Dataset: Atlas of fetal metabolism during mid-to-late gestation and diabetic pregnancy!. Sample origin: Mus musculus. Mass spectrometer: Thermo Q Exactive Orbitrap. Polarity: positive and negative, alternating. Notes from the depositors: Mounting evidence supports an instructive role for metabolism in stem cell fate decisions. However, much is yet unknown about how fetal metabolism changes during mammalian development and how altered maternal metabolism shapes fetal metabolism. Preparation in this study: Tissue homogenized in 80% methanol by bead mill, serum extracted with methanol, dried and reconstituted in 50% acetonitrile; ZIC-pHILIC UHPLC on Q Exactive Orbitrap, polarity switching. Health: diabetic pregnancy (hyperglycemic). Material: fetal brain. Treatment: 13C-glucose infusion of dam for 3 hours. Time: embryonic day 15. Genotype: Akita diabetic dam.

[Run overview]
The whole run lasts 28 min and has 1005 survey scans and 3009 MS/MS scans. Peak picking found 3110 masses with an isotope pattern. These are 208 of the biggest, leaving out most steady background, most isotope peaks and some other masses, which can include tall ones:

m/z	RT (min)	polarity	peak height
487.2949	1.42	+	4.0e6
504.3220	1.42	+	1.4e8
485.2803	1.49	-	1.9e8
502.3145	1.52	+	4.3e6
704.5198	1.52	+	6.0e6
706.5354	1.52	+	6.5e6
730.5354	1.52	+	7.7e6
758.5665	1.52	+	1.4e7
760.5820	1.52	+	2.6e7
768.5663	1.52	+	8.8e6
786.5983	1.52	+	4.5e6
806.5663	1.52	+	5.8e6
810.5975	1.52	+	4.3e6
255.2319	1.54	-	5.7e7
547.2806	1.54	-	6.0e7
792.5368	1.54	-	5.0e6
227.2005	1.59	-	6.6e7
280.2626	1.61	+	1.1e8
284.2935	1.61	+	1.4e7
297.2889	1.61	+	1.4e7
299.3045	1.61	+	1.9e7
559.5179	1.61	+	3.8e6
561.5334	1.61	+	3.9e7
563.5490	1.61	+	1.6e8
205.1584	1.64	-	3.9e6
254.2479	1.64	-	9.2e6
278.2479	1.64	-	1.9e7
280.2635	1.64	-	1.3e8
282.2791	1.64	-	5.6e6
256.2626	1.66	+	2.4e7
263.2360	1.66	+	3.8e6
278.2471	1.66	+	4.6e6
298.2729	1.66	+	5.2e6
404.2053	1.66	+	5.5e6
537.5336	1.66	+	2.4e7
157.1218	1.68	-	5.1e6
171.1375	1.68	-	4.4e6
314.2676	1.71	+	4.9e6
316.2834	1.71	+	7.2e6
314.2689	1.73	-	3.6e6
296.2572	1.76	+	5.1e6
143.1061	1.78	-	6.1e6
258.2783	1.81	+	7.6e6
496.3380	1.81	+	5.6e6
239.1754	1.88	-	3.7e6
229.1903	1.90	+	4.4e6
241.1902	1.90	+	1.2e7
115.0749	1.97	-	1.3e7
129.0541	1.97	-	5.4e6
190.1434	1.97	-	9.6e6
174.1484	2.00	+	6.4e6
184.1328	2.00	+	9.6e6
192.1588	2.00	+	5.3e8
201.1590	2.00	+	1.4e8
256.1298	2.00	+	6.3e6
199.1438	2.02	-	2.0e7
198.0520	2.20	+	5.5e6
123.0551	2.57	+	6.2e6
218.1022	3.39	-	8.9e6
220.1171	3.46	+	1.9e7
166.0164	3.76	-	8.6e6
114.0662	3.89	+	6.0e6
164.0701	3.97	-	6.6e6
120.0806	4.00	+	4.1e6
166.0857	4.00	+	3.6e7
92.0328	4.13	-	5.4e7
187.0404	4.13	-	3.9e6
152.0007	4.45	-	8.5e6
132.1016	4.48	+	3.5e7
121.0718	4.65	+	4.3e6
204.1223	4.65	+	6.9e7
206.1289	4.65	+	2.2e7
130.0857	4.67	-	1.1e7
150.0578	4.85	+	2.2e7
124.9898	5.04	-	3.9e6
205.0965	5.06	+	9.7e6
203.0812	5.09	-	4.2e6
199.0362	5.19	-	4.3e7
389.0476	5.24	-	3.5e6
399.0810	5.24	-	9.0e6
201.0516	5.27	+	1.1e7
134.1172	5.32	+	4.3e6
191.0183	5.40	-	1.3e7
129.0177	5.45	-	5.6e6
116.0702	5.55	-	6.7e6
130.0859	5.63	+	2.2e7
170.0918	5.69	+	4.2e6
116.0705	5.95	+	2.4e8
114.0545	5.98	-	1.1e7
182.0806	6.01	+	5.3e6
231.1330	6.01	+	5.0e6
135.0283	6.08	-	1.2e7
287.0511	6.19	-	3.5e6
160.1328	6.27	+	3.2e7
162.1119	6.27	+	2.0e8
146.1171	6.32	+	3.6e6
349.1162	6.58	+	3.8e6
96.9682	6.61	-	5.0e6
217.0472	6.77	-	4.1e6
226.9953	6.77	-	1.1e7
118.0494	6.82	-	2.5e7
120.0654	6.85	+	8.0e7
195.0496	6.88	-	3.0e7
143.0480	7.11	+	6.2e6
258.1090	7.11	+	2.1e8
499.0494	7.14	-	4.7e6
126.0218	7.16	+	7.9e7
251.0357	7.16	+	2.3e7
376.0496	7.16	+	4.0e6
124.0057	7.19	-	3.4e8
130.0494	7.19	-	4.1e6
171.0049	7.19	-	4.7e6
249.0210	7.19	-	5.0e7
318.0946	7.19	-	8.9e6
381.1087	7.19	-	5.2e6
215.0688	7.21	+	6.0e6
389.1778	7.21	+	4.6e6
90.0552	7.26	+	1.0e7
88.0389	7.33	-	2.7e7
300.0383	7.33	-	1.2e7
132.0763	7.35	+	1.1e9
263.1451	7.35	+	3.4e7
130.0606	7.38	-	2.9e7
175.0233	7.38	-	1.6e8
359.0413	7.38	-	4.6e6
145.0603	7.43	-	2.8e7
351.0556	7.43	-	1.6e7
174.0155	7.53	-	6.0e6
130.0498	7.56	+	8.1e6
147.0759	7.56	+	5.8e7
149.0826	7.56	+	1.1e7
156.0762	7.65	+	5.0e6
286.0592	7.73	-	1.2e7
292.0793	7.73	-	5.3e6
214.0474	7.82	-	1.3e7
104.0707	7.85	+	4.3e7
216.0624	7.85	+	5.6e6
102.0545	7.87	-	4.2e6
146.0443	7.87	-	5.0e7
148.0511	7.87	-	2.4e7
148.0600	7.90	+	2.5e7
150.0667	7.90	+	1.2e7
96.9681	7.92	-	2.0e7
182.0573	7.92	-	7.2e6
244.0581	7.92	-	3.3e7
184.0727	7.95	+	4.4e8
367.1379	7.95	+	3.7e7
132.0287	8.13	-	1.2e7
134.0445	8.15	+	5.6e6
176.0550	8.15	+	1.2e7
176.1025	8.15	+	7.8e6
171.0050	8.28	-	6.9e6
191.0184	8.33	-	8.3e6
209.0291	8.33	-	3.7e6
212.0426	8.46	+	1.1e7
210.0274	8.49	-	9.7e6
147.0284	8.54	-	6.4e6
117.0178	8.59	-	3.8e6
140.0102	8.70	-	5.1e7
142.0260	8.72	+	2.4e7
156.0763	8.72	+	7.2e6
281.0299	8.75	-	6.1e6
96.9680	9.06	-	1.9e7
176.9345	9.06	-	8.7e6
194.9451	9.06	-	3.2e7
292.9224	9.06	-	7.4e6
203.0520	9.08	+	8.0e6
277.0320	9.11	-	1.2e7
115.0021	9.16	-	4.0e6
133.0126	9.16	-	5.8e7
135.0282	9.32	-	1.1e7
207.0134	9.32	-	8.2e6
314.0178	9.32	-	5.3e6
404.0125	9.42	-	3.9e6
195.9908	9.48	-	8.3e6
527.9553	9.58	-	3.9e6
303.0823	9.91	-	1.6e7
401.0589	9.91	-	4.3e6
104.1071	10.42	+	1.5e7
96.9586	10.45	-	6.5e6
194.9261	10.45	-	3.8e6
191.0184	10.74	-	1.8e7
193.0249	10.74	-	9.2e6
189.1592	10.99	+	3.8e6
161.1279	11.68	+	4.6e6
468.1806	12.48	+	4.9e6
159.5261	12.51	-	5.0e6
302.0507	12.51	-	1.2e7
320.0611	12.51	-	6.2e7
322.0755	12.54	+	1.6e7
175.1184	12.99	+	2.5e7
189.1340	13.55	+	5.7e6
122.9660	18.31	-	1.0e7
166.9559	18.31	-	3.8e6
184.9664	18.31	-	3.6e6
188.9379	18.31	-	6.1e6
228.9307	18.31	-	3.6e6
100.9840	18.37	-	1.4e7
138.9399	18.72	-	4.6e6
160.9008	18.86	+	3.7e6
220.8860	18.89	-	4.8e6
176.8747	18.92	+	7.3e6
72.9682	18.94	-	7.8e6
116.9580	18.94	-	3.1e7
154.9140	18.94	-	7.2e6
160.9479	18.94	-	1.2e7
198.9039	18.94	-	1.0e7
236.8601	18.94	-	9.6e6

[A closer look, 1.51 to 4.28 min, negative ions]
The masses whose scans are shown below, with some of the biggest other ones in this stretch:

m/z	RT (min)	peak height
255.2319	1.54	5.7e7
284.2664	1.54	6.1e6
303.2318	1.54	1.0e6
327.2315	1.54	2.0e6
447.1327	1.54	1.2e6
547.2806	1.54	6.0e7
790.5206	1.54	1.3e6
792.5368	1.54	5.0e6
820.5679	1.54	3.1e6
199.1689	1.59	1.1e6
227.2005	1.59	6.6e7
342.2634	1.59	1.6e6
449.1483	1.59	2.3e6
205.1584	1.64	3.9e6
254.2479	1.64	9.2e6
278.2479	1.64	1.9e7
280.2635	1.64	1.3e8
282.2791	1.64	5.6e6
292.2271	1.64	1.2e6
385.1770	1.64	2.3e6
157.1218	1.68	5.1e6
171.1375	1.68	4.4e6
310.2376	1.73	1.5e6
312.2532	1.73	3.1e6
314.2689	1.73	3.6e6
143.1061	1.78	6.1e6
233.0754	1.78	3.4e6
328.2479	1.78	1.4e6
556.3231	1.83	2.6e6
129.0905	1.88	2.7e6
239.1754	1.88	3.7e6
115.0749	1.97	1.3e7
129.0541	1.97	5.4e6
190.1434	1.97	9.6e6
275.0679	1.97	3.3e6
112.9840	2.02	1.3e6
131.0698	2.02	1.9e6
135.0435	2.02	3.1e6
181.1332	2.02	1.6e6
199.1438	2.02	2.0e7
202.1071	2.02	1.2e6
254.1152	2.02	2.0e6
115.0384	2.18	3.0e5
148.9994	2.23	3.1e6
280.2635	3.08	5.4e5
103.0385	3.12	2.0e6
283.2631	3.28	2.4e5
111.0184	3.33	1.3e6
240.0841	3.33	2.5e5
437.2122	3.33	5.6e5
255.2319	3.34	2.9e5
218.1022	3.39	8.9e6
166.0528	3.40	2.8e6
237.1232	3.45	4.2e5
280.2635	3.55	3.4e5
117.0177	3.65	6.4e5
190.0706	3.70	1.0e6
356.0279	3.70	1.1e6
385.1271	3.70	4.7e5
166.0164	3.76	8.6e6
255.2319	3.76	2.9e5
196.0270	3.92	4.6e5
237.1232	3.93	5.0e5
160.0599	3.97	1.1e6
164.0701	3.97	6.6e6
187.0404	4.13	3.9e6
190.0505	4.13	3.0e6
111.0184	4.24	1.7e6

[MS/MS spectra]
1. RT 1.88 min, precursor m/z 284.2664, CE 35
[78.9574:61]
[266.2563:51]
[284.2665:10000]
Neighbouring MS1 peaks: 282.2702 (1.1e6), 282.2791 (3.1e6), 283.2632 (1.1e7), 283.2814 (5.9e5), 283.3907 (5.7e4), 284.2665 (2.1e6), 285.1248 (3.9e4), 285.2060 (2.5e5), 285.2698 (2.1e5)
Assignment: Ion formula probably C18H35O2-. The selected precursor is its M+1 isotope peak.

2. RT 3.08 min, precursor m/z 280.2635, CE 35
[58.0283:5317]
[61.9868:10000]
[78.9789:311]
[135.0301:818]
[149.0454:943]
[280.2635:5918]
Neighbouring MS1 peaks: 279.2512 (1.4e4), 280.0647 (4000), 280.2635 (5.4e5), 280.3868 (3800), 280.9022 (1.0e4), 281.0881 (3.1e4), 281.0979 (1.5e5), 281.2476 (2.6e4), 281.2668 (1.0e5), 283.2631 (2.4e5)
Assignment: Composition C18H34NO-; not identified further. This scan alone may not settle the call.

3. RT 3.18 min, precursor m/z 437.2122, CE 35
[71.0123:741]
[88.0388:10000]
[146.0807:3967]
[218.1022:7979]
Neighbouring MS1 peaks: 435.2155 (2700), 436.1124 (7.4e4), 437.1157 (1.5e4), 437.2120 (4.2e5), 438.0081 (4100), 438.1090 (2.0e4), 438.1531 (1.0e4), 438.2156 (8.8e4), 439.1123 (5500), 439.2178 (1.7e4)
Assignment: Composition C18H33N2O10-; not identified further.

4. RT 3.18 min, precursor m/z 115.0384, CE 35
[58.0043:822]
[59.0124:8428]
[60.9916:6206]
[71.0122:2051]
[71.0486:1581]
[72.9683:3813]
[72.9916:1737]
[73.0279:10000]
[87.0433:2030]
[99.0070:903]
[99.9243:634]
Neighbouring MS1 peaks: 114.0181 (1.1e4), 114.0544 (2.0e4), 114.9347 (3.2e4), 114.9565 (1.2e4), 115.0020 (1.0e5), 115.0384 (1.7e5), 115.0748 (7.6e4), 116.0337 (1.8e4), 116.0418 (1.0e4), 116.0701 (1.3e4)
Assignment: Mass differences fit C2H2O to 73.0279. The spectrum may be mixed.

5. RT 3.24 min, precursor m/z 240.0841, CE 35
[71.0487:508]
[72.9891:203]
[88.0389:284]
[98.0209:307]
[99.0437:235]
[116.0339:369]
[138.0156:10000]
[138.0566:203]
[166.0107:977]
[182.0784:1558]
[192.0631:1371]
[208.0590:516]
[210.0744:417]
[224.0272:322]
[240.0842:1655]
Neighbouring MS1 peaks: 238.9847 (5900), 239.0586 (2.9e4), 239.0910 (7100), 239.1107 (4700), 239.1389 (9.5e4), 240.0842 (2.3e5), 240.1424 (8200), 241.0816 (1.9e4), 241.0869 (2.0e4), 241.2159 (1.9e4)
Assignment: Composition C9H15NNaO5-; not identified further. Another ion of the same compound would help confirm this. Some main peaks are unassigned, so the spectrum may be mixed.

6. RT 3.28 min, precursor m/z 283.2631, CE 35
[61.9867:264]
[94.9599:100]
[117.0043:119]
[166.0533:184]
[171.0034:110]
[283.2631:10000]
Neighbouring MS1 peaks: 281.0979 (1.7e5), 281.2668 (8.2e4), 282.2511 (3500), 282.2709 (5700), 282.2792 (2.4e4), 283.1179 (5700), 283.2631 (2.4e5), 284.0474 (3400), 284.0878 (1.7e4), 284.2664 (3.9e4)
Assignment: Composition C18H35O2-; not identified further.

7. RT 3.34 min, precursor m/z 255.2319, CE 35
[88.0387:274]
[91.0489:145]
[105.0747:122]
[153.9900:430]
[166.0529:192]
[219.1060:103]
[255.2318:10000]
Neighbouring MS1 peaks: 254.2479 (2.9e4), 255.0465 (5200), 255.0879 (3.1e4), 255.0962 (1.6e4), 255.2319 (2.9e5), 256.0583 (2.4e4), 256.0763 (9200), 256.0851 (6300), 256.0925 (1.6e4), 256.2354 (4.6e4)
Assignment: Ion formula probably C16H31O2-.

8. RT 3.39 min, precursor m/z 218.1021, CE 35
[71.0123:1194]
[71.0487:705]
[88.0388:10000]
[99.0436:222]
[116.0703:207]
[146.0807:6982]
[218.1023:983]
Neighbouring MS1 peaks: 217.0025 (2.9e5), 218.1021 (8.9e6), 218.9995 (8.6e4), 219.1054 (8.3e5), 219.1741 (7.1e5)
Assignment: [M-H]- of C9H17NO5: pantothenic acid, CC(C)(CO)C(O)C(=O)NCCC(=O)O.

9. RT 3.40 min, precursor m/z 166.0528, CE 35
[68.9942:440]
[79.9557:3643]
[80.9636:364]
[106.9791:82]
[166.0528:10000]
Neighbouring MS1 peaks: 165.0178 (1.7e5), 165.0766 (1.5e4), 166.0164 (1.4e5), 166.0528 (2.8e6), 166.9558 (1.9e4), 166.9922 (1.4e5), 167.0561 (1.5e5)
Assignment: Reads as inorganic or metal-containing ion. This scan alone may not settle the call.

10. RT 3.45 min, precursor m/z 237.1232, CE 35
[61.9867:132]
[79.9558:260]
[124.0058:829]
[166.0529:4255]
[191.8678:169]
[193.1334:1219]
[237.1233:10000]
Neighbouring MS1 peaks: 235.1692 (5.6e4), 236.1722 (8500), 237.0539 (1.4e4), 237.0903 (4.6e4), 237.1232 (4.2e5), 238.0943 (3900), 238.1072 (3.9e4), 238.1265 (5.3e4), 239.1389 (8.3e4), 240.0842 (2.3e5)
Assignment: Ion formula probably C12H17N2O3-. This scan alone may not settle the call.

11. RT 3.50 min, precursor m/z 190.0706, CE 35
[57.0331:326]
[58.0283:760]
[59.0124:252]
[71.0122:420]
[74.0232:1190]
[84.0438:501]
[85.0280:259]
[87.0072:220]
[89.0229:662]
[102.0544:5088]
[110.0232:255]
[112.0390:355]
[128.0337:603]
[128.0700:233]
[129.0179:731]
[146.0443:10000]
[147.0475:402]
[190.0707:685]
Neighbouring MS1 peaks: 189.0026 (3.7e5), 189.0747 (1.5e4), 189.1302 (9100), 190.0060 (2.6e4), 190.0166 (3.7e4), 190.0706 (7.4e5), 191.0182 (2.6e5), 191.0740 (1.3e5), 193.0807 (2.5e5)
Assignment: Ion formula probably C7H12NO5-. Another ion of the same compound would help confirm this. Some main peaks are unassigned, so the spectrum may be mixed.

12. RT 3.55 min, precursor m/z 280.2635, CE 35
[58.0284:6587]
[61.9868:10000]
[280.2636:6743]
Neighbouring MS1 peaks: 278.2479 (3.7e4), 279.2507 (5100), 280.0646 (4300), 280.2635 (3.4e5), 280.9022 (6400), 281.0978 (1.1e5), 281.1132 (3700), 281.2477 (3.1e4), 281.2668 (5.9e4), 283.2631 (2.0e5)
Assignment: Ion formula probably C18H34NO-. This scan alone may not settle the call.

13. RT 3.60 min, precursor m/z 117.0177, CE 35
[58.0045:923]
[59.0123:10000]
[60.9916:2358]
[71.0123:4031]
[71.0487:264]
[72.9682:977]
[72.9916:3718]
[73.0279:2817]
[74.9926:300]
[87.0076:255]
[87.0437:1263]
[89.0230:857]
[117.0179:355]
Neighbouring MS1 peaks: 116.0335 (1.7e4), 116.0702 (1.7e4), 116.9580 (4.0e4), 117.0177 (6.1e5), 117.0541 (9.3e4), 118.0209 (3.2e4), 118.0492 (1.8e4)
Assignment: Mass differences fit CO2 to 73.0279, CH2O2 to 71.0123.

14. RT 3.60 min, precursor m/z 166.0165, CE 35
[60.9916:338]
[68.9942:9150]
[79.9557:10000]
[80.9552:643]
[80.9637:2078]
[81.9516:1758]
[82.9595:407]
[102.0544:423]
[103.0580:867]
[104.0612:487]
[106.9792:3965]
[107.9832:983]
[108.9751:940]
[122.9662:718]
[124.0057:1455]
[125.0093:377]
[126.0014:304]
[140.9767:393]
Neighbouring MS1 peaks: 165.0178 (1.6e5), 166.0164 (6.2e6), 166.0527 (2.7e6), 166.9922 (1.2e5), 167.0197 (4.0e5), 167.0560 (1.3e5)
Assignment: Reads as inorganic or metal-containing ion.

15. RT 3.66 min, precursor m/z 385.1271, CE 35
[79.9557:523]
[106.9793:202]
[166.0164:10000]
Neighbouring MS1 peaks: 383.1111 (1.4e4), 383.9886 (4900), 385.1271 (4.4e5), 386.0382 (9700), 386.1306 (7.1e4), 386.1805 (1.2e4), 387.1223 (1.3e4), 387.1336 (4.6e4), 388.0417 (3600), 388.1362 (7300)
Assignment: Unassigned.

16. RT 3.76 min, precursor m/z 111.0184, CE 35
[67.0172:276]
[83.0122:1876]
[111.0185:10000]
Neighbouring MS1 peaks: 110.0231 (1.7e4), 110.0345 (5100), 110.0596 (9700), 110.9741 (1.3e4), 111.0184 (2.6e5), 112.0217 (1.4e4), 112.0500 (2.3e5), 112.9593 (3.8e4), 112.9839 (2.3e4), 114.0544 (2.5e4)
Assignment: Reads as inorganic or metal-containing ion. This scan alone may not settle the call.

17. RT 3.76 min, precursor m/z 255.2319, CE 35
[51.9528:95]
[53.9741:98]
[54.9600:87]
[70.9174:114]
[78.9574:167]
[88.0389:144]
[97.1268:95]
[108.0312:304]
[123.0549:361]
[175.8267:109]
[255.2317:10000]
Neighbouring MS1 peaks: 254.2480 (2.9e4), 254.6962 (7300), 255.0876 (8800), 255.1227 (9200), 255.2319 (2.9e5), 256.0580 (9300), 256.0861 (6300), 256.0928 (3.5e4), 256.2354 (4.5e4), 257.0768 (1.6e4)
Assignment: Ion formula probably C16H31O2-.

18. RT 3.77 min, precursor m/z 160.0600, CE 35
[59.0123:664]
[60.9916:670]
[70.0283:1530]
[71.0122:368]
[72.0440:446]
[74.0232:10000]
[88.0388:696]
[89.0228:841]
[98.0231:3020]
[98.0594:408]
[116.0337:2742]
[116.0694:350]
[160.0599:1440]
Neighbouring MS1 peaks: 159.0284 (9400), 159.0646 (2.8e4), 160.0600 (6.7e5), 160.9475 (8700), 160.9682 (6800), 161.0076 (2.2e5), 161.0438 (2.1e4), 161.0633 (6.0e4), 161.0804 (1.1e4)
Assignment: Likely N-acetyl-threonine, CC(=O)NC(C(=O)O)C(C)O (C6H11NO4, [M-H]-). Some main peaks are unassigned, so the spectrum may be mixed.

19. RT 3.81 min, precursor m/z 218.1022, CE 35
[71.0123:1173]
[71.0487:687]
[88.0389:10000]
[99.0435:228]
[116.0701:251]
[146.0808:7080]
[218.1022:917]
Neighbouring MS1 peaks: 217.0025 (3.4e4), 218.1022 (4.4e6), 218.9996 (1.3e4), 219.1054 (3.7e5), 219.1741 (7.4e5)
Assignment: [M-H]- of C9H17NO5: pantothenic acid, CC(C)(CO)C(O)C(=O)NCCC(=O)O.

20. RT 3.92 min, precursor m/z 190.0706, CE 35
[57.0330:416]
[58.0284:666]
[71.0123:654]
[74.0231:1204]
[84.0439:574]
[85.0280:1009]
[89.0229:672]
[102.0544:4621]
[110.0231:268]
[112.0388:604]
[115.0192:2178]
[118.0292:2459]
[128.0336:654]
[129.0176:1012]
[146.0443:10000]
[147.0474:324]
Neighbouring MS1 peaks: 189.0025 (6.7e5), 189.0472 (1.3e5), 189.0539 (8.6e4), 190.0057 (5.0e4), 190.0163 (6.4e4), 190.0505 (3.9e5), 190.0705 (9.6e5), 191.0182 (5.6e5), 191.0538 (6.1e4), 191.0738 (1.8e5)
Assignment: Ion formula probably C7H12NO5-. The call may need more than this one scan.

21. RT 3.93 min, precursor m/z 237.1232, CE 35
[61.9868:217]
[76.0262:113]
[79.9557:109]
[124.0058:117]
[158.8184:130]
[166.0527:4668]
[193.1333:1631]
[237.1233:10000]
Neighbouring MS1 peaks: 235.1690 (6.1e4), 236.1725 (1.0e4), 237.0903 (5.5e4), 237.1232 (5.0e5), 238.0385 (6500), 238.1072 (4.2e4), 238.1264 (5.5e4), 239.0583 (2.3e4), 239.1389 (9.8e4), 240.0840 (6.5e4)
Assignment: Ion formula probably C12H17N2O3-. This scan alone may not settle the call.

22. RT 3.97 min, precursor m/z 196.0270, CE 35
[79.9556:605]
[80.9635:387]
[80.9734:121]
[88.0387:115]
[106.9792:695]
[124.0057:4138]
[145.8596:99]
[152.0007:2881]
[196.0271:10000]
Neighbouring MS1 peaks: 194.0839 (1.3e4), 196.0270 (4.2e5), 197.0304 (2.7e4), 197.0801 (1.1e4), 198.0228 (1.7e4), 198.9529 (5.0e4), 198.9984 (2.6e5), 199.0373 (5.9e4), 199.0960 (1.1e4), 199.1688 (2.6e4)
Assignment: Likely formula C5H11NO5S ([M-H]-, ion C5H10NO5S-).

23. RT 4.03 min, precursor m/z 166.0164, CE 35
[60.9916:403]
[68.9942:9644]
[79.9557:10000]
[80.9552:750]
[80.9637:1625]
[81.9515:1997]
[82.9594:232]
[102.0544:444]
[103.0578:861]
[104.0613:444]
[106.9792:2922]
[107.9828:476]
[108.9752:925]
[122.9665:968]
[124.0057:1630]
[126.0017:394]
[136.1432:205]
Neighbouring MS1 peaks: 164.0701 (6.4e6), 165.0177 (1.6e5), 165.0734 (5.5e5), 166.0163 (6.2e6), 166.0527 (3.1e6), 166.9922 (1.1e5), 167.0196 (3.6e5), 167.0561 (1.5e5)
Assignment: Reads as inorganic or metal-containing ion.

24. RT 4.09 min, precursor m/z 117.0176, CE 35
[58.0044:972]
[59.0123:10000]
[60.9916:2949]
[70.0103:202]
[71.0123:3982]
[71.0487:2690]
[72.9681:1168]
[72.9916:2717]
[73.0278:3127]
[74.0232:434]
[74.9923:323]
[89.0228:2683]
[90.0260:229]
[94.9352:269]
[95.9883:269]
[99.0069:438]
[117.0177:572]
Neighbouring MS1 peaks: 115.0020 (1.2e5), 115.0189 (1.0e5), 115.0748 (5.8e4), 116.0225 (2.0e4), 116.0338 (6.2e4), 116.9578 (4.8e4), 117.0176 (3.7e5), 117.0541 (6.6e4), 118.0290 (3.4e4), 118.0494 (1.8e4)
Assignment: Mass differences fit CO to 89.0228, CO2 to 73.0278, CH2O2 to 71.0123.

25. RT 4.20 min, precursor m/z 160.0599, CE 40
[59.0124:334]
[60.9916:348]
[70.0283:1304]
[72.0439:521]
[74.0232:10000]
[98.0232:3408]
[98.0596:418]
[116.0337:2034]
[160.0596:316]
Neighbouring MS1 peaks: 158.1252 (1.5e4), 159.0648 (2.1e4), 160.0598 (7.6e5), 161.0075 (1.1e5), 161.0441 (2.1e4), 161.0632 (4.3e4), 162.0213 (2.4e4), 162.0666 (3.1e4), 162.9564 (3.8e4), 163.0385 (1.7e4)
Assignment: Likely N-acetyl-threonine, CC(=O)NC(C(=O)O)C(C)O (C6H11NO4, [M-H]-). Some main peaks are unassigned, so the spectrum may be mixed.

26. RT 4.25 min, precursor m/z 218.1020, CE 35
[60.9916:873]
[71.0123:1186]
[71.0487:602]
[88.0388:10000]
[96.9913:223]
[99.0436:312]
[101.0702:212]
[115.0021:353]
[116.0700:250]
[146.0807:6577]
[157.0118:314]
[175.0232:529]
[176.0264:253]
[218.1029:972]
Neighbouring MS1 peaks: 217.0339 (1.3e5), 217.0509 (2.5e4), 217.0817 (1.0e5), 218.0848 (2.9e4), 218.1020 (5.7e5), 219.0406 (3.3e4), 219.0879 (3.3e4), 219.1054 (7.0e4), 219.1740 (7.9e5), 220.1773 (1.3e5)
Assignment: [M-H]- of C9H17NO5: pantothenic acid, CC(C)(CO)C(O)C(=O)NCCC(=O)O.

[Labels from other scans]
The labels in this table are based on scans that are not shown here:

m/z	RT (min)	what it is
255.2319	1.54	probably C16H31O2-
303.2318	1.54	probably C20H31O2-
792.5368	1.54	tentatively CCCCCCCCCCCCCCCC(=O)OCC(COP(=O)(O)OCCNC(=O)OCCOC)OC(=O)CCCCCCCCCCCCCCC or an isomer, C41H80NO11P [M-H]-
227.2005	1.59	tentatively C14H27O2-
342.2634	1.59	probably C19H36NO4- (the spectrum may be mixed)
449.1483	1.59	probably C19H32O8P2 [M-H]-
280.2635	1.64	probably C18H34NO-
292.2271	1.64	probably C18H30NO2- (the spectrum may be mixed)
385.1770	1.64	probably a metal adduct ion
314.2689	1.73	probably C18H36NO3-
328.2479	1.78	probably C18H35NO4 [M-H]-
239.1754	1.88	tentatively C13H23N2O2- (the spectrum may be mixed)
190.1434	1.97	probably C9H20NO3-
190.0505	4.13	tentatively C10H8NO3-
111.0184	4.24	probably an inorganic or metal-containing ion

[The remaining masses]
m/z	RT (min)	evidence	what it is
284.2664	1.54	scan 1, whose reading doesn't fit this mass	unlabelled
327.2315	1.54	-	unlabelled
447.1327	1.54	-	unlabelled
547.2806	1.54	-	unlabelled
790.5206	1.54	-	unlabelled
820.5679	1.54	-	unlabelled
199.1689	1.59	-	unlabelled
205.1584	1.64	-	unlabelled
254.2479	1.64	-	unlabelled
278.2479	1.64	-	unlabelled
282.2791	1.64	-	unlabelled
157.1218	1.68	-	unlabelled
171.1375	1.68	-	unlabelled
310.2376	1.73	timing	probably [M-H-H2O]- of the molecule that gives 328.2479 (C18H35NO4)
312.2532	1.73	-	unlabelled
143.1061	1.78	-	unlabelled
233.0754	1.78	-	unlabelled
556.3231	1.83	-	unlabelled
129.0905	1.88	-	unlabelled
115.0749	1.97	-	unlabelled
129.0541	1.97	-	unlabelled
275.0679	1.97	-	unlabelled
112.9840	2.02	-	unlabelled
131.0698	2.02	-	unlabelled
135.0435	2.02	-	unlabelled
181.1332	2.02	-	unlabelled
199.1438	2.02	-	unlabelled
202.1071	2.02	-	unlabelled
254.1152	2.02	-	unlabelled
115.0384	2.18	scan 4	unlabelled
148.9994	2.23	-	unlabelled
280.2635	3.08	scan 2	probably C18H34NO-
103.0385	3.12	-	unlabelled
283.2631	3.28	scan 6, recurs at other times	probably C18H35O2- (perhaps background, or a peak's tail)
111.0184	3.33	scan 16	probably an inorganic or metal-containing ion
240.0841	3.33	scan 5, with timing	probably [M+Na-2H]- of the molecule that gives 218.1022 (likely pantothenic acid)
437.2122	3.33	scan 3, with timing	probably [2M-H]- of the molecule that gives 218.1022 (likely pantothenic acid)
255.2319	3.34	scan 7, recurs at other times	tentatively C16H31O2- (perhaps background, or a peak's tail)
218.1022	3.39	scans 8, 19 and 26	likely pantothenic acid, C9H17NO5 [M-H]-
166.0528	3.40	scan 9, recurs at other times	probably an inorganic or metal-containing ion (perhaps background, or a peak's tail)
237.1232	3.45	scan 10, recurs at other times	tentatively C12H17N2O3- (perhaps background, or a peak's tail)
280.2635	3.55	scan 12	tentatively C18H34NO-
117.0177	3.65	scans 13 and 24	unlabelled
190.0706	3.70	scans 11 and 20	tentatively C7H12NO5- (the spectrum may be mixed)
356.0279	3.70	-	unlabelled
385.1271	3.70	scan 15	unlabelled
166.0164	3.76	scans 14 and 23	probably an inorganic or metal-containing ion
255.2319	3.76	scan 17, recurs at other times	tentatively C16H31O2- (perhaps background, or a peak's tail)
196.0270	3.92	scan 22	probably C5H11NO5S [M-H]-
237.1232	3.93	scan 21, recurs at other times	tentatively C12H17N2O3- (perhaps background, or a peak's tail)
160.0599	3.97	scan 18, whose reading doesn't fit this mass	unlabelled
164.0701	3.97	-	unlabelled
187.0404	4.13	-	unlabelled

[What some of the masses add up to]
- At 1.78 min, 2 masses probably come from one molecule, C18H35NO4: 328.2479 [M-H]- and 310.2376 [M-H-H2O]-.
- At 3.39 min, 3 masses probably come from one molecule, likely pantothenic acid (C9H17NO5): 218.1022 [M-H]-, 240.0841 [M+Na-2H]- and 437.2122 [2M-H]-.